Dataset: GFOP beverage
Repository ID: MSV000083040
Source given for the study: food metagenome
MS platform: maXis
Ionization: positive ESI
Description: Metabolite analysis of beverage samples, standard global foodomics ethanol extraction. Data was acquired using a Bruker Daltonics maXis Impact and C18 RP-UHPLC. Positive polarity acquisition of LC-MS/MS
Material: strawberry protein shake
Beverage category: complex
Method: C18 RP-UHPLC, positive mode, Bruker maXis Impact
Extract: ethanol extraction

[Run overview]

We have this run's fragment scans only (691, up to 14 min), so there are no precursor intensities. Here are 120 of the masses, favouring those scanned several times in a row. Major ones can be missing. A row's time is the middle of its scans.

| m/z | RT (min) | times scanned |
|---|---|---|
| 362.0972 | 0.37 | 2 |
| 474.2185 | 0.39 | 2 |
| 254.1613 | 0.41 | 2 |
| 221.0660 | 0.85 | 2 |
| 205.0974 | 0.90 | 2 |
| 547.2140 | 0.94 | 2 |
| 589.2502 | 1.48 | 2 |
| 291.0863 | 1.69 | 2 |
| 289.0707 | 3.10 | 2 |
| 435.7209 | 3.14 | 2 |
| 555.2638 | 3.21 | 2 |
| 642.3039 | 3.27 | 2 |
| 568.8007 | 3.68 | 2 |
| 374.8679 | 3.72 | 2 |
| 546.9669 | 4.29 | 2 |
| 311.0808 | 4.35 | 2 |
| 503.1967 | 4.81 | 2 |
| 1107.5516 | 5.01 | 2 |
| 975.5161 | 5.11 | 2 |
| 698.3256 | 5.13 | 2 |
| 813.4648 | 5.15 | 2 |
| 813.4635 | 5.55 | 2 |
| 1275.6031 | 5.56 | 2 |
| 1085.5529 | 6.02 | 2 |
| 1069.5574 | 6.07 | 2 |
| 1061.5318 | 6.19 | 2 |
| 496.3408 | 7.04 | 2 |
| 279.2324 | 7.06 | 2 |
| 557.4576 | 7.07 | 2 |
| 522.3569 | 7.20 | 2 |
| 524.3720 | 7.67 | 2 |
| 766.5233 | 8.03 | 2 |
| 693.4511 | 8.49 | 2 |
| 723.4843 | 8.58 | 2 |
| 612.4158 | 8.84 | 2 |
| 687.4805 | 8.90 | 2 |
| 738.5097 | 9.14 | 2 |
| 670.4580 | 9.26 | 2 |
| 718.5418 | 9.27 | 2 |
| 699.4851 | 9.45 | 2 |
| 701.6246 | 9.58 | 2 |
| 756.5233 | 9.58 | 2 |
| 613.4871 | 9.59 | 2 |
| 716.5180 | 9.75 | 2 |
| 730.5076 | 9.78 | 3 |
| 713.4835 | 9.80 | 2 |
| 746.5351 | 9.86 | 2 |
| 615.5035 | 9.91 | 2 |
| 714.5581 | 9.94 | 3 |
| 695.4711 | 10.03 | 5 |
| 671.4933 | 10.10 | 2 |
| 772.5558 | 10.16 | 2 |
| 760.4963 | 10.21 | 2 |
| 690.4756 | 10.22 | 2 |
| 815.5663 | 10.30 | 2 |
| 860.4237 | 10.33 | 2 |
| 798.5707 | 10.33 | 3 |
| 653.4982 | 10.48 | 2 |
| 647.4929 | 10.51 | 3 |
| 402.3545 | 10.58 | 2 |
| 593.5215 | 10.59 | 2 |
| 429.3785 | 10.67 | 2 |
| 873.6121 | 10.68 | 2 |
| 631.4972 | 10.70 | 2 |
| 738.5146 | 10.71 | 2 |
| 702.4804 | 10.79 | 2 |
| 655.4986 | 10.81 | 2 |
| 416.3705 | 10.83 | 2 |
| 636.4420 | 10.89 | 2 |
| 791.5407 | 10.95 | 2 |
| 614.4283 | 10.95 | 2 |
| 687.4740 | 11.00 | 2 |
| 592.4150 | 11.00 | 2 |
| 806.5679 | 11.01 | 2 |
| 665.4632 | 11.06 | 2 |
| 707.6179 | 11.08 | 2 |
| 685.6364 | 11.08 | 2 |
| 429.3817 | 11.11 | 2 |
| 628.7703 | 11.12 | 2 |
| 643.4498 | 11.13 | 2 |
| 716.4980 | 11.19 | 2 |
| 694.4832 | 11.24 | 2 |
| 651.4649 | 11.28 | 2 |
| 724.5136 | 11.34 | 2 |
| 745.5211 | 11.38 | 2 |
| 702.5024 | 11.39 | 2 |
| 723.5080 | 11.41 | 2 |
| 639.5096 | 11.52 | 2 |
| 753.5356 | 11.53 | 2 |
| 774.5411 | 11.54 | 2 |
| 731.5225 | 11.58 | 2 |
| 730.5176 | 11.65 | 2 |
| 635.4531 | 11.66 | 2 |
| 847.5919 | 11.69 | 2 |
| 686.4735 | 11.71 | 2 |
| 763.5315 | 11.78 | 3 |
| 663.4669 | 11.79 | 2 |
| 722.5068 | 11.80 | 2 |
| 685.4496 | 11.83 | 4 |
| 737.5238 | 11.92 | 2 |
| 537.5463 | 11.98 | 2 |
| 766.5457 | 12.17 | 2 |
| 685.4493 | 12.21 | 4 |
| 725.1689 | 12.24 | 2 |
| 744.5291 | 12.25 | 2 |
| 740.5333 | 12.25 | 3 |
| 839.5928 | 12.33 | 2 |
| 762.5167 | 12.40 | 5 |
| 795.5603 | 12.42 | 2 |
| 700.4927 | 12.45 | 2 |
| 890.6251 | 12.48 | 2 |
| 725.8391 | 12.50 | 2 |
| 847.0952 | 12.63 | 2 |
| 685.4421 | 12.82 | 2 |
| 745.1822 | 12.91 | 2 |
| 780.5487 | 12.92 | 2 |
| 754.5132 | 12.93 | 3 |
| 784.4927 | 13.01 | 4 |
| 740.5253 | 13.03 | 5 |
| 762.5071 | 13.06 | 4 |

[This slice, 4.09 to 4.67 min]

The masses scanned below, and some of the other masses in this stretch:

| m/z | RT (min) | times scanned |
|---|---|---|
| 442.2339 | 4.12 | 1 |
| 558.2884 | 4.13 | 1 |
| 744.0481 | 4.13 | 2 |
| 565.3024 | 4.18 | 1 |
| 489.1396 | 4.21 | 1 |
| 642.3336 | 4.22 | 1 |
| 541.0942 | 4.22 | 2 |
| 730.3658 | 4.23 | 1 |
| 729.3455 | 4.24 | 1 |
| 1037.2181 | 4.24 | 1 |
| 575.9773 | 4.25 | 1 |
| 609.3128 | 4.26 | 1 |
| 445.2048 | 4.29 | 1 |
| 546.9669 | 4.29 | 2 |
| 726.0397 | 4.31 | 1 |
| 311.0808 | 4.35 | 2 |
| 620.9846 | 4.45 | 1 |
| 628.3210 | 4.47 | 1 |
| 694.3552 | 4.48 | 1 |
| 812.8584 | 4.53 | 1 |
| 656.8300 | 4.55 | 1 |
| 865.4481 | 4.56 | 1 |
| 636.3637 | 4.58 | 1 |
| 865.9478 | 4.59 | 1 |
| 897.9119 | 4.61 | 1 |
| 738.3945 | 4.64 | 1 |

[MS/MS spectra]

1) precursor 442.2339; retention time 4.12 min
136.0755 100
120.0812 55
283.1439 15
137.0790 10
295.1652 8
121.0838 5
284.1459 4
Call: Ion C24H32N3O5+, likely [M+H]+ of C24H31N3O5; structure open. Class: Carboxylic acids and derivatives.
Ranked candidates for C24H31N3O5 [M+H]+: 9% Tyr-Phe-Leu, CC(C)CC(NC(=O)C(Cc1ccccc1)NC(=O)C(N)Cc1ccc(O)cc1)C(=O)O | 8% Phe-Tyr-Leu, CC(C)CC(NC(=O)C(Cc1ccc(O)cc1)NC(=O)C(N)Cc1ccccc1)C(=O)O | 6% Phe-Tyr-Ile, CCC(C)C(NC(=O)C(Cc1ccc(O)cc1)NC(=O)C(N)Cc1ccccc1)C(=O)O | 4% Tyr-Phe-Ile, CCC(C)C(NC(=O)C(Cc1ccccc1)NC(=O)C(N)Cc1ccc(O)cc1)C(=O)O | 73% something else
Annotated peaks: 120.0812 C8H10N+ | 136.0755 C8H10NO+ | 283.1439 C17H19N2O2+ | 295.1652 C15H23N2O4+

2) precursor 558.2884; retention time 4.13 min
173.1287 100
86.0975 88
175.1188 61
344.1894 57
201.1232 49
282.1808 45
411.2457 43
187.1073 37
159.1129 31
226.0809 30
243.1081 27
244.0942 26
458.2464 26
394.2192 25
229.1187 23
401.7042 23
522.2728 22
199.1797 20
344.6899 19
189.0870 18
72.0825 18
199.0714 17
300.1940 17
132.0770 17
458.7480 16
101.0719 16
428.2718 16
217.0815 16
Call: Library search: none. No confident formula. Small ions: 101.0719 C4H9N2O+, 86.0975 C5H12N+. Possible markers: 86.0975 (leucine or isoleucine immonium).

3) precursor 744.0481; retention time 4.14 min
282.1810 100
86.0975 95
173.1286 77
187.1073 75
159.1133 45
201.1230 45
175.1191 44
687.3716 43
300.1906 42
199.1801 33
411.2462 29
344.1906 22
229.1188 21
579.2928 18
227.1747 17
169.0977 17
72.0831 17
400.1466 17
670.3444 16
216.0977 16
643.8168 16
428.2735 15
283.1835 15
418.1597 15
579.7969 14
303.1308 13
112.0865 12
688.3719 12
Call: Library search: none. No confident formula. Small ions: 169.0977 C8H13N2O2+, 159.1133 C7H15N2O2+, 112.0865 C5H10N3+, 86.0975 C5H12N+. Possible markers: 86.0975 (leucine or isoleucine immonium).

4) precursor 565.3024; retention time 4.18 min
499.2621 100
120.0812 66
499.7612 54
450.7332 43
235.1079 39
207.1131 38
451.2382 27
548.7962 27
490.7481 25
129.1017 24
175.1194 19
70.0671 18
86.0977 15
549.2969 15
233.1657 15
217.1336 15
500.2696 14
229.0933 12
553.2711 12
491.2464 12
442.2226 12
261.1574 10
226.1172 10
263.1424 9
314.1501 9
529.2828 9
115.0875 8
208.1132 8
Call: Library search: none. No confident formula. Small ions: 120.0812 C8H10N+, 115.0875 C5H11N2O+. Possible markers: 120.0812 (phenylalanine immonium).

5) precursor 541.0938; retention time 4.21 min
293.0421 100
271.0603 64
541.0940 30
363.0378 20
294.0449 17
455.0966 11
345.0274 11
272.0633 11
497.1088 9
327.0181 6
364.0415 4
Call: Likely Malonylgenistin, O=C(O)CC(=O)OCC1OC(Oc2cc(O)c3c(=O)c(-c4ccc(O)cc4)coc3c2)C(O)C(O)C1O or a close isomer (C24H22O13, [M+Na]+).
Ranked candidates for C24H22O13 [M+Na]+: 23% Malonylgenistin, O=C(O)CC(=O)OCC1OC(Oc2cc(O)c3c(=O)c(-c4ccc(O)cc4)coc3c2)C(O)C(O)C1O | 16% O=C(O)CC(=O)OCC1OC(Oc2cc(O)c3c(=O)cc(-c4ccc(O)cc4)oc3c2)C(O)C(O)C1O | 61% something else
Annotated peaks: 271.0603 C15H11O5+ | 293.0421 C15H10NaO5+ | 455.0966 C21H20NaO10+ loss of C3H2O3 | 497.1088 C23H22NaO11+ loss of CO2 | 541.0940 precursor

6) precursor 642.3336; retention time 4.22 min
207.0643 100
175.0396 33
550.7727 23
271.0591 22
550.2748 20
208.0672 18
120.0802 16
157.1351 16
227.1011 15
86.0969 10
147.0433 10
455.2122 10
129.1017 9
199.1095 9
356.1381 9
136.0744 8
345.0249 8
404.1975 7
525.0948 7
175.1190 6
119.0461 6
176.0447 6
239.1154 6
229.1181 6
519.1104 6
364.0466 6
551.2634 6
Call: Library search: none. No confident formula. Small ions: 120.0802 C8H10N+, 86.0969 C5H12N+. Possible markers: 120.0802 (phenylalanine immonium).

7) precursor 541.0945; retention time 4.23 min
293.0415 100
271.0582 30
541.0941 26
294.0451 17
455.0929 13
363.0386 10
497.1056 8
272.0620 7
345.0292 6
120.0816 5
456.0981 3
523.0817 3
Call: Likely Malonylgenistin, O=C(O)CC(=O)OCC1OC(Oc2cc(O)c3c(=O)c(-c4ccc(O)cc4)coc3c2)C(O)C(O)C1O or a close isomer (C24H22O13, [M+Na]+).
Ranked candidates for C24H22O13 [M+Na]+: 23% Malonylgenistin, O=C(O)CC(=O)OCC1OC(Oc2cc(O)c3c(=O)c(-c4ccc(O)cc4)coc3c2)C(O)C(O)C1O | 16% O=C(O)CC(=O)OCC1OC(Oc2cc(O)c3c(=O)cc(-c4ccc(O)cc4)oc3c2)C(O)C(O)C1O | 61% something else
Annotated peaks: 271.0582 C13H12NaO5+ | 293.0415 C15H10NaO5+ | 497.1056 C23H22NaO11+ loss of CO2 | 541.0941 precursor

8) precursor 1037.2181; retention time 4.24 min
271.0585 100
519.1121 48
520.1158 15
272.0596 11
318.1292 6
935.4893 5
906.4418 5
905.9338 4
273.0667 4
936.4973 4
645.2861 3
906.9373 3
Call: Comes out with scan 5, and together they fit one molecule, C24H22O13, as [M+Na]+ there and [2M+H]+ here. The ion is then C48H45O26+.

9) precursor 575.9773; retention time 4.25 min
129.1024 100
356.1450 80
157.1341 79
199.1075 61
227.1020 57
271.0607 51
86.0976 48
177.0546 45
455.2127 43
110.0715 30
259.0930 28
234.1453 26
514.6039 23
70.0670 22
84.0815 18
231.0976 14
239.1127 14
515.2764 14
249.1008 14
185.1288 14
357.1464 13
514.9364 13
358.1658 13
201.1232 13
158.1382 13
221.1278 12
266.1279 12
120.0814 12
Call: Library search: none. No confident formula. Small ions: 157.1341 C8H17N2O+, 120.0814 C8H10N+, 84.0815 C5H10N+. Possible markers: 84.0815 (lysine or pipecolate immonium).

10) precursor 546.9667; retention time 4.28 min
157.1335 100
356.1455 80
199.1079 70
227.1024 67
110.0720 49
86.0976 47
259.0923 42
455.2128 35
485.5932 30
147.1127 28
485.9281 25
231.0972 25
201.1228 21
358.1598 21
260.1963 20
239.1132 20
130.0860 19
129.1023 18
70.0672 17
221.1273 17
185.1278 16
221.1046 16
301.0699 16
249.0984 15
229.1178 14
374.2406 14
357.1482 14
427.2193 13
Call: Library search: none. No confident formula. Small ions: 147.1127 C6H15N2O2+.

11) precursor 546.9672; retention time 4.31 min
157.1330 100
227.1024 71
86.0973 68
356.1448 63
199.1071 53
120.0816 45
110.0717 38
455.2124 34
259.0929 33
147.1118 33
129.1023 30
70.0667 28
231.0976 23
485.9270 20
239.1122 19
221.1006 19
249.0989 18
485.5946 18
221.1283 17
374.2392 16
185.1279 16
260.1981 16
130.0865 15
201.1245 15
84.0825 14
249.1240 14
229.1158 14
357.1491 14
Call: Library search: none. No confident formula. Small ions: 120.0816 C8H10N+, 86.0973 C5H12N+. Possible markers: 120.0816 (phenylalanine immonium), 86.0973 (leucine or isoleucine immonium).

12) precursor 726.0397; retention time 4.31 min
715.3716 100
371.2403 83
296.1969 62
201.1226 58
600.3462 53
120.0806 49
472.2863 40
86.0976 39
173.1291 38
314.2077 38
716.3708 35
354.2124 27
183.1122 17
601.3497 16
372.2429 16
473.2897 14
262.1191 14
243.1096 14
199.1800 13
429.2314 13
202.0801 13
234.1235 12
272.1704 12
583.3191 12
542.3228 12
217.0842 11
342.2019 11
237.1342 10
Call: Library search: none. No confident formula. Small ions: 120.0806 C8H10N+. Possible markers: 120.0806 (phenylalanine immonium).

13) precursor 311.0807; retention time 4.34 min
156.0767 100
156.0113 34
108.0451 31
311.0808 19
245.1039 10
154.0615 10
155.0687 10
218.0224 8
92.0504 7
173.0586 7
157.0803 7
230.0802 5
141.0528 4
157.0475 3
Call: Likely Sulfadimethoxine, COc1cc(NS(=O)(=O)c2ccc(N)cc2)nc(OC)n1 (C12H14N4O4S, [M+H]+). Class: Benzene and substituted derivatives.
Ranked candidates for C12H14N4O4S [M+H]+: 79% Sulfadimethoxine, COc1cc(NS(=O)(=O)c2ccc(N)cc2)nc(OC)n1 | 9% sulphamoprine, COc1cc(OC)nc(NS(=O)(=O)c2ccc(N)cc2)n1 | 5% Sulfadoxine, COc1ncnc(NS(=O)(=O)c2ccc(N)cc2)c1OC | 7% something else
Annotated peaks: 92.0504 C6H6N+ | 108.0451 C6H6NO+ | 154.0615 C6H8N3O2+ | 156.0113 C6H6NO2S+ | 156.0767 C6H10N3O2+ | 218.0224 C6H8N3O4S+ loss of C6H7N | 245.1039 C12H13N4O2+ loss of H2O2S | 311.0808 precursor

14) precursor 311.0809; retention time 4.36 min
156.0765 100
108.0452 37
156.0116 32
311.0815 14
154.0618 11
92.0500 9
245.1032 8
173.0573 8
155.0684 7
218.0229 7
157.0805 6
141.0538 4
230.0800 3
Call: Likely Sulfadimethoxine, COc1cc(NS(=O)(=O)c2ccc(N)cc2)nc(OC)n1 (C12H14N4O4S, [M+H]+). Class: Benzene and substituted derivatives.
Ranked candidates for C12H14N4O4S [M+H]+: 79% Sulfadimethoxine, COc1cc(NS(=O)(=O)c2ccc(N)cc2)nc(OC)n1 | 9% sulphamoprine, COc1cc(OC)nc(NS(=O)(=O)c2ccc(N)cc2)n1 | 5% Sulfadoxine, COc1ncnc(NS(=O)(=O)c2ccc(N)cc2)c1OC | 7% something else
Annotated peaks: 92.0500 C6H6N+ | 108.0452 C6H6NO+ | 154.0618 C6H8N3O2+ | 156.0116 C6H6NO2S+ | 156.0765 C6H10N3O2+ | 218.0229 C6H8N3O4S+ loss of C6H7N | 245.1032 C12H13N4O2+ loss of H2O2S | 311.0815 precursor

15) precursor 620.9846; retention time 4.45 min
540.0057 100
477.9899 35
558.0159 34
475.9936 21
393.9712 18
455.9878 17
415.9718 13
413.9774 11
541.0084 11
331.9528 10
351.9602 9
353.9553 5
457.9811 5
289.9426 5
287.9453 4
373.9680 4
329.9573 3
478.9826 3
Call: Reads as inorganic or metal-containing ion.

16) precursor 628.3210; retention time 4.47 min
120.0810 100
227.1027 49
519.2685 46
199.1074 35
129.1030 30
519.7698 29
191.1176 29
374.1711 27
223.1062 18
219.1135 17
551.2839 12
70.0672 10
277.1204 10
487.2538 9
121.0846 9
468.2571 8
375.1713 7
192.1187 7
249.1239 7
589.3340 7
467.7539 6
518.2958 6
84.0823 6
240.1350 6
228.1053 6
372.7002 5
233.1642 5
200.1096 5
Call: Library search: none. No confident formula. Small ions: 129.1030 C6H13N2O+, 120.0810 C8H10N+. Possible markers: 120.0810 (phenylalanine immonium).

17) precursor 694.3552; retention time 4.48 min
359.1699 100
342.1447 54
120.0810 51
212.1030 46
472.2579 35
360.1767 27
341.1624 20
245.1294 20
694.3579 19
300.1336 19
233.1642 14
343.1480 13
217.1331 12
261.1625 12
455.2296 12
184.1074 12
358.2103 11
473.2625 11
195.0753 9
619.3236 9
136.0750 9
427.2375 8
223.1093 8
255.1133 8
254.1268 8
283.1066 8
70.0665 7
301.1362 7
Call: Ion C35H48N7O8+, likely [M+H]+ of C35H47N7O8; structure open.
Ranked candidates for C35H47N7O8 [M+H]+: 5% CCC(C)C(NC(=O)C(Cc1ccccc1)NC(=O)C1CCCN1C(=O)C(N)CC(N)=O)C(=O)NC(Cc1ccccc1)C(=O)NCC(=O)O (in silico) | 5% CC(C)CC(NC(=O)C(Cc1ccccc1)NC(=O)C1CCCN1C(=O)C(N)CC(N)=O)C(=O)NC(Cc1ccccc1)C(=O)NCC(=O)O (in silico) | 90% something else
Annotated peaks: 120.0810 C8H10N+ | 212.1030 C9H14N3O3+ | 217.1331 C13H17N2O+ | 223.1093 C11H15N2O3+ | 245.1294 C14H17N2O2+ | 255.1133 C15H15N2O2+ | 341.1624 C18H21N4O3+ | 342.1447 C18H20N3O4+ | 358.2103 C15H28N5O5+ | 455.2296 C24H31N4O5+ | 619.3236 C33H43N6O6+ loss of C2H5NO2 | 694.3579 precursor

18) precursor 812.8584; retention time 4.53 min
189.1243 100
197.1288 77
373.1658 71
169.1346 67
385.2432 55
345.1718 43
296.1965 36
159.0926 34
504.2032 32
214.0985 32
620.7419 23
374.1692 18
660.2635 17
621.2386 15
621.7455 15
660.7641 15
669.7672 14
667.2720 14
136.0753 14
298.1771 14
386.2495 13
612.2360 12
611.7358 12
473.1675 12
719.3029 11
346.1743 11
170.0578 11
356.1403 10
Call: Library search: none. No confident formula. Small ions: 169.1346 C9H17N2O+.

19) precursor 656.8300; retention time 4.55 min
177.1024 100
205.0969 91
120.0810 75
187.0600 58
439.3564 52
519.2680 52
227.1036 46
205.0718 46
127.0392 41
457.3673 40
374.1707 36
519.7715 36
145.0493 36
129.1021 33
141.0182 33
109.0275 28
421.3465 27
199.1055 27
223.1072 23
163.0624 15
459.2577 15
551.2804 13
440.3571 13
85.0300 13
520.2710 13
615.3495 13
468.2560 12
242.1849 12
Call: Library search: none. No confident formula. Small ions: 120.0810 C8H10N+. Possible markers: 120.0810 (phenylalanine immonium).

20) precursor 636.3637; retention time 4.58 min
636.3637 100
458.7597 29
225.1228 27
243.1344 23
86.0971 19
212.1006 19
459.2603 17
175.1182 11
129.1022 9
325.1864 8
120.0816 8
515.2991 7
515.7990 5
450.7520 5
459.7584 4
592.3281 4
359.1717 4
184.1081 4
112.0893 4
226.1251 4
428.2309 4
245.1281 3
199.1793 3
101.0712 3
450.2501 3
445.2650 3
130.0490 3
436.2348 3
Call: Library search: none. No confident formula. Small ions: 120.0816 C8H10N+, 101.0712 C4H9N2O+, 86.0971 C5H12N+. Possible markers: 120.0816 (phenylalanine immonium), 86.0971 (leucine or isoleucine immonium).

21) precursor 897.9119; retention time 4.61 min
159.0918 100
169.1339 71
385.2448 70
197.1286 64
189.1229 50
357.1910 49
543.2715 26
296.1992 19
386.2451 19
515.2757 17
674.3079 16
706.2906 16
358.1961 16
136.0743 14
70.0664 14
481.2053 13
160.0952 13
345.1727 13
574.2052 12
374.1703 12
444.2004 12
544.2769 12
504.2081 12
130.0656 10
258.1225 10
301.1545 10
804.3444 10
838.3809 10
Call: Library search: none. No confident formula. Small ions: 159.0918 C10H11N2+, 130.0656 C9H8N+. Possible markers: 159.0918 (tryptophan immonium).

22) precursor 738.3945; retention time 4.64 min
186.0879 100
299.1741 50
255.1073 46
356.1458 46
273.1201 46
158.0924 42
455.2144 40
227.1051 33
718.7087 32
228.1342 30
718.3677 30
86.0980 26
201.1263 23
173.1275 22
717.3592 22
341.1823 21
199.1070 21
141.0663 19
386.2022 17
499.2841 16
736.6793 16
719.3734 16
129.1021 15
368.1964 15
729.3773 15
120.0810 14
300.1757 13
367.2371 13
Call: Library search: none. No confident formula. Small ions: 158.0924 C6H12N3O2+, 141.0663 C6H9N2O2+, 120.0810 C8H10N+.

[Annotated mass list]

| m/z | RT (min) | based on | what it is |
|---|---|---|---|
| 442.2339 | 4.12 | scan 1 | probably C24H31N3O5 [M+H]+ |
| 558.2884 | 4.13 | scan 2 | unlabelled |
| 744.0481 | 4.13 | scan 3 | unlabelled |
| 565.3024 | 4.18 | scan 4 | unlabelled |
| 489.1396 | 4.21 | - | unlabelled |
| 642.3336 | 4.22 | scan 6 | unlabelled |
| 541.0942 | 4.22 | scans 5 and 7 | likely Malonylgenistin or an isomer, C24H22O13 [M+Na]+ |
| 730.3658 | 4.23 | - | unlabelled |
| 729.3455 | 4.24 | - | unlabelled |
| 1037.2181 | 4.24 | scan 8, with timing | probably [2M+H]+ of the molecule that gives 541.0942 (likely Malonylgenistin or an isomer) |
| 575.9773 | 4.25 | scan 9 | unlabelled |
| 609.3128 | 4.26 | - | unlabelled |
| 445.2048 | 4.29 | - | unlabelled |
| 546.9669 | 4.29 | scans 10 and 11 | unlabelled |
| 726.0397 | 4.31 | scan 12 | unlabelled |
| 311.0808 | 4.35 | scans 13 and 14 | likely Sulfadimethoxine, C12H14N4O4S [M+H]+, often an added standard |
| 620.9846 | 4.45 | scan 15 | probably an inorganic or metal-containing ion |
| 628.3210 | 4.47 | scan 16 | unlabelled |
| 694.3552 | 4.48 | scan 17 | probably C35H47N7O8 [M+H]+ |
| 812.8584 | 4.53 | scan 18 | unlabelled |
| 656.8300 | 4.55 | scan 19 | unlabelled |
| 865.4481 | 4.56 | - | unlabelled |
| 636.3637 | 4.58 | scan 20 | unlabelled |
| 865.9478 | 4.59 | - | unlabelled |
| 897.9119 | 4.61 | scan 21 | unlabelled |
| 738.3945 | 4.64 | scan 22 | unlabelled |

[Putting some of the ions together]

- At 4.22 min, 2 masses probably come from one molecule, likely Malonylgenistin or an isomer (C24H22O13): 541.0942 [M+Na]+ and 1037.2181 [2M+H]+.